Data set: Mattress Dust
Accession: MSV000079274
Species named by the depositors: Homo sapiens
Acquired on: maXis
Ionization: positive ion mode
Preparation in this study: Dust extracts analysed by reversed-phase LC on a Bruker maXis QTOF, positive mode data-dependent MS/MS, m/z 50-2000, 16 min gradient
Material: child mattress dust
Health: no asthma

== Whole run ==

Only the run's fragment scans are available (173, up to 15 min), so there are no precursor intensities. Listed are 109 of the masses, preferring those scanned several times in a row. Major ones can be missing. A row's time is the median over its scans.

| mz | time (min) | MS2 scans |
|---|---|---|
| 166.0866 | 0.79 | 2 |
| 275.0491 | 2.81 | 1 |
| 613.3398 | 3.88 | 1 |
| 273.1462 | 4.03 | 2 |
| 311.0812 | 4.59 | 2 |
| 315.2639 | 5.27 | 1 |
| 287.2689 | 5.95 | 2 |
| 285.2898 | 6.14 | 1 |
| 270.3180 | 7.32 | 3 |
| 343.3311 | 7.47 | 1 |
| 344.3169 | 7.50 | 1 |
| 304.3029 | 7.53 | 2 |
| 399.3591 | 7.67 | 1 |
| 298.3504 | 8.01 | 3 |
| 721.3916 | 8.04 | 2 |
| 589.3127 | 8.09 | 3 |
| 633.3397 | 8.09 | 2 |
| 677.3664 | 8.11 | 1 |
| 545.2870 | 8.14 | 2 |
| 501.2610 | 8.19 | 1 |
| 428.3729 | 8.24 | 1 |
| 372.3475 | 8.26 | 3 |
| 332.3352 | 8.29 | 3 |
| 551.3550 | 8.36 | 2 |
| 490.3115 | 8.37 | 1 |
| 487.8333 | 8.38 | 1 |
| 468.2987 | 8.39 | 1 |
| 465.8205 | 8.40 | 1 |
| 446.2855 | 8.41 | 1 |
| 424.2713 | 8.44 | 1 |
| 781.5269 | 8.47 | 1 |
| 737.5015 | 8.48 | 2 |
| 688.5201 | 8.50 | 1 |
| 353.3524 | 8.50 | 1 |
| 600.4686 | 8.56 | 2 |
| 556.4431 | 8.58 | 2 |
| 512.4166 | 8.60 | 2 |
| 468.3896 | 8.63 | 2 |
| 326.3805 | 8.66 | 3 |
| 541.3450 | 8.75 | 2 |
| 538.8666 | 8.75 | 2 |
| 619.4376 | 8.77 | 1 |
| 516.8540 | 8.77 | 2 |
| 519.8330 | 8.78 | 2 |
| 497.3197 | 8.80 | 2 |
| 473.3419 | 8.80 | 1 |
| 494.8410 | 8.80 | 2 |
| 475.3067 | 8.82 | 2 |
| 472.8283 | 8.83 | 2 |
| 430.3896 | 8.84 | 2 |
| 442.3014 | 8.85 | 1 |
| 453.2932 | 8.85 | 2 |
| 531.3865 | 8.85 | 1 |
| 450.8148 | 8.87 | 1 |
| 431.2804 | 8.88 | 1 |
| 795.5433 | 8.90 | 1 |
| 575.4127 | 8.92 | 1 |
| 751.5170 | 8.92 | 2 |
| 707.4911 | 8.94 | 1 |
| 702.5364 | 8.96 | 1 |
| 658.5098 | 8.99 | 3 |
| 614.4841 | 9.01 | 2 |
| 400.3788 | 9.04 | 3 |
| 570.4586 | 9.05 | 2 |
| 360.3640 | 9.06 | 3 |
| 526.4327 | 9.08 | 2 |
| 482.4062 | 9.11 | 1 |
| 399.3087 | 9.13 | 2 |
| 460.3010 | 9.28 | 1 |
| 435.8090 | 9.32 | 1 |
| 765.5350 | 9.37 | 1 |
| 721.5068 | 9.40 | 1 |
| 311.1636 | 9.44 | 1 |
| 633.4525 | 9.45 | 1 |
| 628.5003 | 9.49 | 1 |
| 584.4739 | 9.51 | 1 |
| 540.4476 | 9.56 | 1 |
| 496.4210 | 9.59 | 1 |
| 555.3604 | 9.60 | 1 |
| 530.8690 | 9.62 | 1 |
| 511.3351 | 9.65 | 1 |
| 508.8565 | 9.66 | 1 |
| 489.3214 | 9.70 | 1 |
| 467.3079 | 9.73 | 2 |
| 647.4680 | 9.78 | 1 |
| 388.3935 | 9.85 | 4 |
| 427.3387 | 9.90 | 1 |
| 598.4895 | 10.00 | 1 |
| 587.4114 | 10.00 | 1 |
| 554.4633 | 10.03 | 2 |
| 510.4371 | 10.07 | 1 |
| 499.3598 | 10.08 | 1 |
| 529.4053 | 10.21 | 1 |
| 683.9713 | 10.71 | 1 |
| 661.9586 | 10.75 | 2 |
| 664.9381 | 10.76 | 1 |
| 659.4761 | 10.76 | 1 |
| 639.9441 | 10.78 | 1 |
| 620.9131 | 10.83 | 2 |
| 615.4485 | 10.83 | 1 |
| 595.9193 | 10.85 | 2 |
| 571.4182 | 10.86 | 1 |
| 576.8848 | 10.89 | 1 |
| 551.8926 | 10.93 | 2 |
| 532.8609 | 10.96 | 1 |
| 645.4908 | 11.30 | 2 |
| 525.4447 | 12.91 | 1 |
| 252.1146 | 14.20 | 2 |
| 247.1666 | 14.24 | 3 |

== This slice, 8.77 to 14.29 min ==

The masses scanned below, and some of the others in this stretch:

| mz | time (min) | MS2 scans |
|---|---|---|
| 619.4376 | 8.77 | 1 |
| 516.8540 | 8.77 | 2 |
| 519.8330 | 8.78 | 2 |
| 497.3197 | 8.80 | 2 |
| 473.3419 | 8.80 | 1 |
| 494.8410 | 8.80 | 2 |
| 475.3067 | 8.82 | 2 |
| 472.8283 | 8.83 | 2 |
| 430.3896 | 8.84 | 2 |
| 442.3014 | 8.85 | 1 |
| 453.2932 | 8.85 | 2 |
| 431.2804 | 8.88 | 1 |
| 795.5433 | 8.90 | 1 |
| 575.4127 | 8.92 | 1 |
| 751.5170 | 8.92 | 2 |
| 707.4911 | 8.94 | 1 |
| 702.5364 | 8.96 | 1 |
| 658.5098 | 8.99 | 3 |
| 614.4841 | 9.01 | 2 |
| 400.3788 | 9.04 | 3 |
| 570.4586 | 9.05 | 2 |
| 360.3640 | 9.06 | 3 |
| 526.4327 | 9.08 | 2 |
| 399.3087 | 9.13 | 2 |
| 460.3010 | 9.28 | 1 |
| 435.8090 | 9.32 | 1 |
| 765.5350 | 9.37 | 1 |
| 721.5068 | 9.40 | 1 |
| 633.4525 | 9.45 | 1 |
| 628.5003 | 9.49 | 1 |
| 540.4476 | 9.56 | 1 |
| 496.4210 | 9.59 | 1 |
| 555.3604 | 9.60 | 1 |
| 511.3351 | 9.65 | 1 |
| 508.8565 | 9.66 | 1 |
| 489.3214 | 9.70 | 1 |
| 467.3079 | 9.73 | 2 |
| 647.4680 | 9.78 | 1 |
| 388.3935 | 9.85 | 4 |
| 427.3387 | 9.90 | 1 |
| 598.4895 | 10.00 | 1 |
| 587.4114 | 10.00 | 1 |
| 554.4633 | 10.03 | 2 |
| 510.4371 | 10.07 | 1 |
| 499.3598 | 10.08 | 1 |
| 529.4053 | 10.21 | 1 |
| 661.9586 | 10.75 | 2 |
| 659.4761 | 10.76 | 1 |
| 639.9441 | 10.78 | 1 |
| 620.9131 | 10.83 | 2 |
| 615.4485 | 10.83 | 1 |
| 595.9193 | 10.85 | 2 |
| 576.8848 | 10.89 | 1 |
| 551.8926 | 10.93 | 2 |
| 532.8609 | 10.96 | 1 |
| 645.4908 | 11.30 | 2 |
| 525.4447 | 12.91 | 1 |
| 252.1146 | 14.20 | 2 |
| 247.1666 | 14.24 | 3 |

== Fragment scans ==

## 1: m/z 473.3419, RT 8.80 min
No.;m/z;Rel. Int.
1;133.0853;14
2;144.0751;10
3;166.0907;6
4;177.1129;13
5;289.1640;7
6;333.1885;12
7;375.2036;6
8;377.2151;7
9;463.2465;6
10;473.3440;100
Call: Likely formula C24H50O7 ([M+Na]+, ion C24H50NaO7+). Confidence 0.81. Class: Organooxygen compounds. This ion alone may not settle the call.
Peaks: 473.3440: C24H50NaO7+ (precursor); 333.1885: C14H30NaO7+; 289.1640: C12H26NaO6+

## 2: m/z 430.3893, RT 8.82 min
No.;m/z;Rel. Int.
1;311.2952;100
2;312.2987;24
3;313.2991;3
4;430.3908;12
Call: Tentatively bis(2-hydroxyethyl)-methyl-(2-octadecanoyloxyethyl)azanium, CCCCCCCCCCCCCCCCCC(=O)OCC[N+](C)(CCO)CCO or a related isomer (C25H52NO4, [M]+). Confidence 0.62.
Peaks: 430.3908: C25H52NO4+ (precursor); 311.2952: C20H39O2+

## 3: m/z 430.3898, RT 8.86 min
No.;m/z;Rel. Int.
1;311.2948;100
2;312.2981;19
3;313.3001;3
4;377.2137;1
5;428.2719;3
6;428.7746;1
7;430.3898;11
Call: Tentatively bis(2-hydroxyethyl)-methyl-(2-octadecanoyloxyethyl)azanium, CCCCCCCCCCCCCCCCCC(=O)OCC[N+](C)(CCO)CCO or a related isomer (C25H52NO4, [M]+). Confidence 0.62.
Peaks: 430.3898: C25H52NO4+ (precursor); 311.2948: C20H39O2+

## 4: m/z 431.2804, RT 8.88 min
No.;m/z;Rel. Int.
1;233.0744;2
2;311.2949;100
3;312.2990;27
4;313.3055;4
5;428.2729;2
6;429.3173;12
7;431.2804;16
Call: Ion formula C26H39O5+; adduct and structure open. A better scan would help confirm this.

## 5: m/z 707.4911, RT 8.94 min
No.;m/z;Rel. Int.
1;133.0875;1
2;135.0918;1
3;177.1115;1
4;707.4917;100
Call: Tentatively CCCCCCCCCCCCCOCCOCCOCCOCCOCCOCCOCCOCCOCCOCCOCCO or a related isomer (C35H72O12, [M+Na]+). Confidence 0.51. Class: Organooxygen compounds. This ion alone may not settle the call.

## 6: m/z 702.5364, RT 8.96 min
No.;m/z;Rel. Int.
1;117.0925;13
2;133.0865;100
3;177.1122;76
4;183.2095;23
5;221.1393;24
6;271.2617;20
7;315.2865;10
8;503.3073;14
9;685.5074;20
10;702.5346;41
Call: Appears at about the same time as scan 5, and together they fit one molecule, C35H72O12, as [M+Na]+ there and [M+NH4]+ here. Tentatively CCCCCCCCCCCCCOCCOCCOCCOCCOCCOCCOCCOCCOCCOCCOCCO or a related isomer (C35H72O12, [M+NH4]+). Confidence 0.51. Class: Organooxygen compounds.
Peaks: 702.5346: C35H76NO12+ (precursor); 685.5074: C35H73O12+ (NH3 lost); 503.3073: C22H47O12+; 315.2865: C19H39O3+; 271.2617: C17H35O2+; 221.1393: C10H21O5+; 183.2095: C13H27+; 117.0925: C6H13O2+
Ranked candidates for C35H72O12 [M+NH4]+: 0.41 CCCCCCCCCCCCCOCCOCCOCCOCCOCCOCCOCCOCCOCCOCCOCCO; 0.07 CC(C)CCCCCCCCCCOCCOCCOCCOCCOCCOCCOCCOCCOCCOCCOCCO; 0.52 other

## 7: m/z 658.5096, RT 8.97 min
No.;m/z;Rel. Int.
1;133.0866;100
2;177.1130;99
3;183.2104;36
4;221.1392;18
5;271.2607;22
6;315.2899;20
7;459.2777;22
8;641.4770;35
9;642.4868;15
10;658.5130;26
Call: Tentatively C13-Alcohol-10-ethoxylate, CCCCCCCCCCCCCOCCOCCOCCOCCOCCOCCOCCOCCOCCOCCO or a related isomer (C33H68O11, [M+NH4]+). Confidence 0.52. Class: Organooxygen compounds.
Peaks: 658.5130: C33H72NO11+ (precursor); 641.4770: C33H69O11+ (NH3 lost); 459.2777: C20H43O11+; 315.2899: C19H39O3+; 271.2607: C17H35O2+; 221.1392: C10H21O5+; 183.2104: C13H27+
Ranked candidates for C33H68O11 [M+NH4]+: 0.41 C13-Alcohol-10-ethoxylate, CCCCCCCCCCCCCOCCOCCOCCOCCOCCOCCOCCOCCOCCOCCO; 0.04 CC(C)CCCCCCCCCCOCCOCCOCCOCCOCCOCCOCCOCCOCCOCCO; 0.55 other

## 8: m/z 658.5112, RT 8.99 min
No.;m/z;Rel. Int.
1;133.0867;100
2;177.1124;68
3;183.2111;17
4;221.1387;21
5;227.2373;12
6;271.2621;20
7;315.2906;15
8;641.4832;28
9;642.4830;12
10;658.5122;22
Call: Tentatively C13-Alcohol-10-ethoxylate, CCCCCCCCCCCCCOCCOCCOCCOCCOCCOCCOCCOCCOCCOCCO or a related isomer (C33H68O11, [M+NH4]+). Confidence 0.52.
Peaks: 658.5122: C33H72NO11+ (precursor); 642.4830: C32H68NO11+ (CH4 lost); 641.4832: C33H69O11+ (NH3 lost); 315.2906: C19H39O3+; 271.2621: C17H35O2+; 227.2373: C15H31O+; 221.1387: C10H21O5+; 183.2111: C13H27+
Ranked candidates for C33H68O11 [M+NH4]+: 0.41 C13-Alcohol-10-ethoxylate, CCCCCCCCCCCCCOCCOCCOCCOCCOCCOCCOCCOCCOCCOCCO; 0.04 CC(C)CCCCCCCCCCOCCOCCOCCOCCOCCOCCOCCOCCOCCOCCO; 0.55 other

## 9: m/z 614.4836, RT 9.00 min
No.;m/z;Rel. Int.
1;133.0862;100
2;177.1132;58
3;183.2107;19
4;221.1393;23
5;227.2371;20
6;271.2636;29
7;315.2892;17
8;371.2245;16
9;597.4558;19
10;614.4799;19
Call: Tentatively CCCCCCCCCCCCCOCCOCCOCCOCCOCCOCCOCCOCCOCCO or a related isomer (C31H64O10, [M+NH4]+). Confidence 0.50. Class: Organooxygen compounds.
Peaks: 614.4799: C31H68NO10+ (precursor); 597.4558: C31H65O10+ (NH3 lost); 371.2245: C16H35O9+; 315.2892: C19H39O3+; 271.2636: C17H35O2+; 227.2371: C15H31O+; 221.1393: C10H21O5+; 183.2107: C13H27+
Ranked candidates for C31H64O10 [M+NH4]+: 0.37 CCCCCCCCCCCCCOCCOCCOCCOCCOCCOCCOCCOCCOCCO; 0.06 CC(C)CCCCCCCCCCOCCOCCOCCOCCOCCOCCOCCOCCOCCO; 0.04 CCCCCCCCCCC(C)COCCOCCOCCOCCOCCOCCOCCOCCOCCO; 0.53 other

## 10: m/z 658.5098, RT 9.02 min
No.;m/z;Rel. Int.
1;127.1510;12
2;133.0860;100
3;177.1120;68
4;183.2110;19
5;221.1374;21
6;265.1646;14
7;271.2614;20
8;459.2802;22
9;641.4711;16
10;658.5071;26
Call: Likely formula C33H68O11 ([M+NH4]+, ion C33H72NO11+). Confidence 0.95. Class: Organooxygen compounds.
Peaks: 658.5071: C33H72NO11+ (precursor); 459.2802: C20H43O11+; 271.2614: C17H35O2+; 265.1646: C12H25O6+; 221.1374: C10H21O5+; 183.2110: C13H27+
Ranked candidates for C33H68O11 [M+NH4]+: 0.26 C13-Alcohol-10-ethoxylate, CCCCCCCCCCCCCOCCOCCOCCOCCOCCOCCOCCOCCOCCOCCO; 0.09 CC(C)CCCCCCCCCCOCCOCCOCCOCCOCCOCCOCCOCCOCCOCCO; 0.65 other

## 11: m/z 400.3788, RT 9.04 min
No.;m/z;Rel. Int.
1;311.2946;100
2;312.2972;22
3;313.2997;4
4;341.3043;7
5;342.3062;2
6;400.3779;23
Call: Tentatively 2-hydroxyethyl-dimethyl-(2-octadecanoyloxyethyl)azanium, CCCCCCCCCCCCCCCCCC(=O)OCC[N+](C)(C)CCO or a related isomer (C24H50NO3, [M]+). Confidence 0.59.
Peaks: 400.3779: C24H50NO3+ (precursor); 341.3043: C21H41O3+ (C3H9N lost); 311.2946: C20H39O2+ (C4H11NO lost)

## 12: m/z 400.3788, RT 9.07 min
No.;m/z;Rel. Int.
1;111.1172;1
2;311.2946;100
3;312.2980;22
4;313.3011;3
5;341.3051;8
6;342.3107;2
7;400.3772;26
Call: Tentatively 2-hydroxyethyl-dimethyl-(2-octadecanoyloxyethyl)azanium, CCCCCCCCCCCCCCCCCC(=O)OCC[N+](C)(C)CCO or a related isomer (C24H50NO3, [M]+). Confidence 0.59.
Peaks: 400.3772: C24H50NO3+ (precursor); 341.3051: C21H41O3+ (C3H9N lost); 311.2946: C20H39O2+ (C4H11NO lost)

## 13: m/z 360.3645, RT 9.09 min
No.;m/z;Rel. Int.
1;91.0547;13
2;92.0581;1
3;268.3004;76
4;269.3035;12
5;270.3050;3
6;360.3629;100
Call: Likely Cetalkonium, CCCCCCCCCCCCCCCC[N+](C)(C)Cc1ccccc1 or a close isomer (C25H46N, [M]+). Confidence 0.83.
Peaks: 360.3629: C25H46N+ (precursor); 268.3004: C18H38N+ (C7H8 lost); 91.0547: C7H7+

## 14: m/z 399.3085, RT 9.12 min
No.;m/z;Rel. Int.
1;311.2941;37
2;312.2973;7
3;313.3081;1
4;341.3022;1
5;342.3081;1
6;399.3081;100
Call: Tentatively 2-[2-[2-(2-tridecan-7-yloxyethoxy)ethoxy]ethoxy]ethanol, CCCCCCC(CCCCCC)OCCOCCOCCOCCO or a related isomer (C21H44O5, [M+Na]+). Confidence 0.51. Class: Organooxygen compounds. This ion alone may not settle the call.
Peaks: 399.3081: C21H44NaO5+ (precursor); 311.2941: C20H39O2+

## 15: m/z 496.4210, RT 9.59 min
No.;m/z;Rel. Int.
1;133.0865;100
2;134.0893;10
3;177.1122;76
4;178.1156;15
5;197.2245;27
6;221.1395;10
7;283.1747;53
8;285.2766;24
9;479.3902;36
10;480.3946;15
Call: Likely formula C26H54O7 ([M+NH4]+, ion C26H58NO7+). Confidence 0.85. Class: Organooxygen compounds. A better scan would help confirm this.
Peaks: 479.3902: C26H55O7+ (NH3 lost); 283.1747: C12H27O7+; 197.2245: C14H29+
Ranked candidates for C26H54O7 [M+NH4]+: 0.42 3,6,9,12,15,18-Hexaoxadotriacontan-1-ol, CCCCCCCCCCCCCCOCCOCCOCCOCCOCCOCCO; 0.58 other

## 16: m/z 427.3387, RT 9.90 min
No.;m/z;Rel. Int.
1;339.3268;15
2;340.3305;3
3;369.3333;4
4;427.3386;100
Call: Tentatively 2-[2-[2-(2-pentadecoxyethoxy)ethoxy]ethoxy]ethanol, CCCCCCCCCCCCCCCOCCOCCOCCOCCO or a related isomer (C23H48O5, [M+Na]+). This ion alone may not settle the call. Confidence 0.61.
Peaks: 427.3386: C23H48NaO5+ (precursor); 369.3333: C23H45O3+; 339.3268: C22H43O2+

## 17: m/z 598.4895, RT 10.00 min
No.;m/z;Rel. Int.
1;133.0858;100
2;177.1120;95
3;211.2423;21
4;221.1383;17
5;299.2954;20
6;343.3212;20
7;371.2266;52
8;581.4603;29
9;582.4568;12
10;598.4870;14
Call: Tentatively CCCCCCCCCCCCCCCOCCOCCOCCOCCOCCOCCOCCOCCO or a related isomer (C31H64O9, [M+NH4]+). Confidence 0.51.
Peaks: 598.4870: C31H68NO9+ (precursor); 582.4568: C30H64NO9+ (CH4 lost); 581.4603: C31H65O9+ (NH3 lost); 371.2266: C16H35O9+; 299.2954: C19H39O2+; 211.2423: C15H31+
Ranked candidates for C31H64O9 [M+NH4]+: 0.41 CCCCCCCCCCCCCCCOCCOCCOCCOCCOCCOCCOCCOCCO; 0.59 other

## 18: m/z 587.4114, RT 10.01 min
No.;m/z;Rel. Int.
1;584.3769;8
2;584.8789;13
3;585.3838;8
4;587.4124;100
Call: Ion formula C30H60NaO9+; adduct and structure open. This ion alone may not settle the call.

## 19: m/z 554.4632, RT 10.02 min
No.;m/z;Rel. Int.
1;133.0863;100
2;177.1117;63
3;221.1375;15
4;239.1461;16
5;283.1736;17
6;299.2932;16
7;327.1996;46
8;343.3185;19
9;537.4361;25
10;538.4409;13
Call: Tentatively CCCCCCCCCCCCCCCOCCOCCOCCOCCOCCOCCOCCO or a related isomer (C29H60O8, [M+NH4]+). Confidence 0.55.
Peaks: 537.4361: C29H61O8+ (NH3 lost); 327.1996: C14H31O8+; 299.2932: C19H39O2+; 283.1736: C12H27O7+; 239.1461: C10H23O6+

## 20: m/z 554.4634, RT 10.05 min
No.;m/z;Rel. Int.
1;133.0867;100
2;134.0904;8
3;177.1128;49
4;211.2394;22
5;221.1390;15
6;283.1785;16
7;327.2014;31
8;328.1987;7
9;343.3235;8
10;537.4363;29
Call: Tentatively CCCCCCCCCCCCCCCOCCOCCOCCOCCOCCOCCOCCO or a related isomer (C29H60O8, [M+NH4]+). Confidence 0.55. Class: Organooxygen compounds.
Peaks: 537.4363: C29H61O8+ (NH3 lost); 328.1987: C13H30NO8+; 327.2014: C14H31O8+; 211.2394: C15H31+

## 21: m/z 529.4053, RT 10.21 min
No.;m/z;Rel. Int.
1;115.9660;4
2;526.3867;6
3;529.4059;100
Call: Ion formula probably C28H58NaO7+. This ion alone may not settle the call.

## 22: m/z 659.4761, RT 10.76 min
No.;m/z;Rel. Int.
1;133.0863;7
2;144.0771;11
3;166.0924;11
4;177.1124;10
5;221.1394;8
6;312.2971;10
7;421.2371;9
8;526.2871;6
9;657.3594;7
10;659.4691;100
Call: Ion formula probably C34H68NaO10+. A better scan would help confirm this. Confidence 0.72.
Peaks: 659.4691: C34H68NaO10+ (precursor); 421.2371: C18H38NaO9+

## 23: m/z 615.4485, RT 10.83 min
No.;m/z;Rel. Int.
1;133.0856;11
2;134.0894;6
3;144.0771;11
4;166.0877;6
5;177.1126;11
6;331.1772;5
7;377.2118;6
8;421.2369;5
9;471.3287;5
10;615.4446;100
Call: Likely formula C32H64O9 ([M+Na]+, ion C32H64NaO9+). This ion alone may not settle the call. Confidence 0.78.
Peaks: 615.4446: C32H64NaO9+ (precursor); 471.3287: C24H48NaO7+; 421.2369: C18H38NaO9+; 377.2118: C16H34NaO8+; 331.1772: C16H27O7+

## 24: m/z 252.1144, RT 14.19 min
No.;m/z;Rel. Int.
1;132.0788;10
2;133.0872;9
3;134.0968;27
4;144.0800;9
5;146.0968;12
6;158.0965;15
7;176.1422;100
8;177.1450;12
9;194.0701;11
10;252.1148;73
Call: Tentative formulas, best first: C14H19ClNO+, score 0.33. Fragments with one fitting formula: 146.0968 C10H12N+.

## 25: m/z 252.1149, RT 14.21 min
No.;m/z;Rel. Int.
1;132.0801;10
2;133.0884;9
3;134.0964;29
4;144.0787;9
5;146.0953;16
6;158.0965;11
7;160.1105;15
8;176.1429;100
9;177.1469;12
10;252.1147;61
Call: Tentative formulas, best first: C14H19ClNO+, score 0.23.

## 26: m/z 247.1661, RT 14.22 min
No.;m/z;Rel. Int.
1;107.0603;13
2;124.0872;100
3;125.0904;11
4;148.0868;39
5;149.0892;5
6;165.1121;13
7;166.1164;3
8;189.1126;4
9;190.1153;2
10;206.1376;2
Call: Ion formula probably C12H19N6+. Confidence 0.74.
Peaks: 189.1126: C10H13N4+ (C2H6N2 lost); 165.1121: C8H13N4+ (C4H6N2 lost); 148.0868: C8H10N3+ (C4H9N3 lost); 124.0872: C6H10N3+; 107.0603: C6H7N2+

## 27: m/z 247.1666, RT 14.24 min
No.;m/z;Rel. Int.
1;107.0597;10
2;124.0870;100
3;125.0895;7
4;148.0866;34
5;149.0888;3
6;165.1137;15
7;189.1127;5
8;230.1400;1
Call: Ion formula probably C12H19N6+. Confidence 0.74.
Peaks: 189.1127: C10H13N4+ (C2H6N2 lost); 165.1137: C8H13N4+ (C4H6N2 lost); 148.0866: C8H10N3+ (C4H9N3 lost); 124.0870: C6H10N3+; 107.0597: C6H7N2+

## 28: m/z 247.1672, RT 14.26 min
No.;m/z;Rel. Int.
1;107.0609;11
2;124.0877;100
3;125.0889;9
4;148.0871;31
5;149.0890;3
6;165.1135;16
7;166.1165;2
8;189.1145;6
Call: Ion formula probably C12H19N6+. Confidence 0.74.
Peaks: 189.1145: C10H13N4+ (C2H6N2 lost); 165.1135: C8H13N4+ (C4H6N2 lost); 148.0871: C8H10N3+ (C4H9N3 lost); 124.0877: C6H10N3+; 107.0609: C6H7N2+

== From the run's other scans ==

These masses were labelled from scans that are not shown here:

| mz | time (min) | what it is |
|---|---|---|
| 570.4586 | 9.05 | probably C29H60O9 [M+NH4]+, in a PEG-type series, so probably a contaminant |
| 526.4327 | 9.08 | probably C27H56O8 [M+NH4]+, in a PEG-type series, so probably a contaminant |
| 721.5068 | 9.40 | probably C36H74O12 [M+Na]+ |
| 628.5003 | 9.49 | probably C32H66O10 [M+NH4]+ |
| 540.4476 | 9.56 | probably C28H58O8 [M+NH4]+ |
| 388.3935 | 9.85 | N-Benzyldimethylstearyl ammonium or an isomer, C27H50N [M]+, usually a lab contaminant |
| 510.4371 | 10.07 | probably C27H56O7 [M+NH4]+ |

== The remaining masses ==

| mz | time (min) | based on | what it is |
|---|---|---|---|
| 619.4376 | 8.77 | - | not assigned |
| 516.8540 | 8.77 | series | probably an ethoxylated polymer, in a series with steps of C2H4O |
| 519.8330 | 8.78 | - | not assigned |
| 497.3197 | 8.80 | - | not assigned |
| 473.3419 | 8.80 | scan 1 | probably C24H50O7 [M+Na]+ |
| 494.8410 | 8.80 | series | probably an ethoxylated polymer, in a series with steps of C2H4O |
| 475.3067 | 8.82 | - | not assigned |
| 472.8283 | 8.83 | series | probably an ethoxylated polymer, in a series with steps of C2H4O |
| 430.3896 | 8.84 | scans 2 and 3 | tentatively bis(2-hydroxyethyl)-methyl-(2-octadecanoyloxyethyl)azanium or an isomer, C25H52NO4 [M]+, usually a lab contaminant |
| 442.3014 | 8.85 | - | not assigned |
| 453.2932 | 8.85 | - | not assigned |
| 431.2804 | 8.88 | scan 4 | probably C26H39O5+ |
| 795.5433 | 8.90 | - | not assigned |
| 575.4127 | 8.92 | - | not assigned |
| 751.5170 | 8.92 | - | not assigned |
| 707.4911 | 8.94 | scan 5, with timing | probably [M+Na]+ of the molecule that gives 702.5364 (C35H72O12), usually a lab contaminant |
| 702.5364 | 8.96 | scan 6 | tentatively CCCCCCCCCCCCCOCCOCCOCCOCCOCCOCCOCCOCCOCCOCCOCCO or an isomer, C35H72O12 [M+NH4]+, usually a lab contaminant |
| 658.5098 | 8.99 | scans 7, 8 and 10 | tentatively C13-Alcohol-10-ethoxylate or an isomer, C33H68O11 [M+NH4]+, usually a lab contaminant |
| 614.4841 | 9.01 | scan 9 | tentatively CCCCCCCCCCCCCOCCOCCOCCOCCOCCOCCOCCOCCOCCO or an isomer, C31H64O10 [M+NH4]+, usually a lab contaminant |
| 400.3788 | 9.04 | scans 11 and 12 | tentatively 2-hydroxyethyl-dimethyl-(2-octadecanoyloxyethyl)azanium or an isomer, C24H50NO3 [M]+, usually a lab contaminant |
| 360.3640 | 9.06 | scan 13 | likely Cetalkonium or an isomer, C25H46N [M]+, usually a lab contaminant |
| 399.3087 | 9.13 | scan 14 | tentatively 2-[2-[2-(2-tridecan-7-yloxyethoxy)ethoxy]ethoxy]ethanol or an isomer, C21H44O5 [M+Na]+, usually a lab contaminant |
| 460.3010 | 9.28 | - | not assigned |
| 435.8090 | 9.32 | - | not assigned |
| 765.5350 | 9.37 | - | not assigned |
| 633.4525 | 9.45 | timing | probably [M+Na]+ of the molecule that gives 628.5003 (C32H66O10) |
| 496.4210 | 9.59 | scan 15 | probably C26H54O7 [M+NH4]+ |
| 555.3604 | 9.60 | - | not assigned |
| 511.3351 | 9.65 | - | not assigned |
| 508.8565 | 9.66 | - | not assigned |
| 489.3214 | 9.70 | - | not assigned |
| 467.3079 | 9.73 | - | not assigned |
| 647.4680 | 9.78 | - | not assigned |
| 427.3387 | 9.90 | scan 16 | tentatively 2-[2-[2-(2-pentadecoxyethoxy)ethoxy]ethoxy]ethanol or an isomer, C23H48O5 [M+Na]+, usually a lab contaminant |
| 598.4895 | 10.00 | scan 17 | tentatively CCCCCCCCCCCCCCCOCCOCCOCCOCCOCCOCCOCCOCCO or an isomer, C31H64O9 [M+NH4]+, usually a lab contaminant |
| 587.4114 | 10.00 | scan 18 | probably C30H60NaO9+ |
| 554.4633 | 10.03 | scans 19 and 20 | tentatively CCCCCCCCCCCCCCCOCCOCCOCCOCCOCCOCCOCCO or an isomer, C29H60O8 [M+NH4]+, usually a lab contaminant |
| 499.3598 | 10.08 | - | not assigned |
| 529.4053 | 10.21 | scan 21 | tentatively C28H58NaO7+ |
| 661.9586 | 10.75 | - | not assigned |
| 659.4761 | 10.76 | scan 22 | tentatively C34H68NaO10+ |
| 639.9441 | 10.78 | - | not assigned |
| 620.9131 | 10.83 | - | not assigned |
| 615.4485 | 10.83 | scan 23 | probably C32H64O9 [M+Na]+ |
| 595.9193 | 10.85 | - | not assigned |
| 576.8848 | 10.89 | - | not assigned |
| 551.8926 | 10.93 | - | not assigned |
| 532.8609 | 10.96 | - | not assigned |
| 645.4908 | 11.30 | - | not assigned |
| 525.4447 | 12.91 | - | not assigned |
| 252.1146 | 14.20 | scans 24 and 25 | not assigned |
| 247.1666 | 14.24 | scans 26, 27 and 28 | tentatively C12H19N6+ |

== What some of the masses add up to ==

- At 8.96 min, 2 masses probably come from one molecule, tentatively CCCCCCCCCCCCCOCCOCCOCCOCCOCCOCCOCCOCCOCCOCCOCCO or an isomer (C35H72O12), usually a lab contaminant: 702.5364 [M+NH4]+ and 707.4911 [M+Na]+.
- At 9.49 min, 2 masses probably come from one molecule, C32H66O10: 628.5003 [M+NH4]+ and 633.4525 [M+Na]+.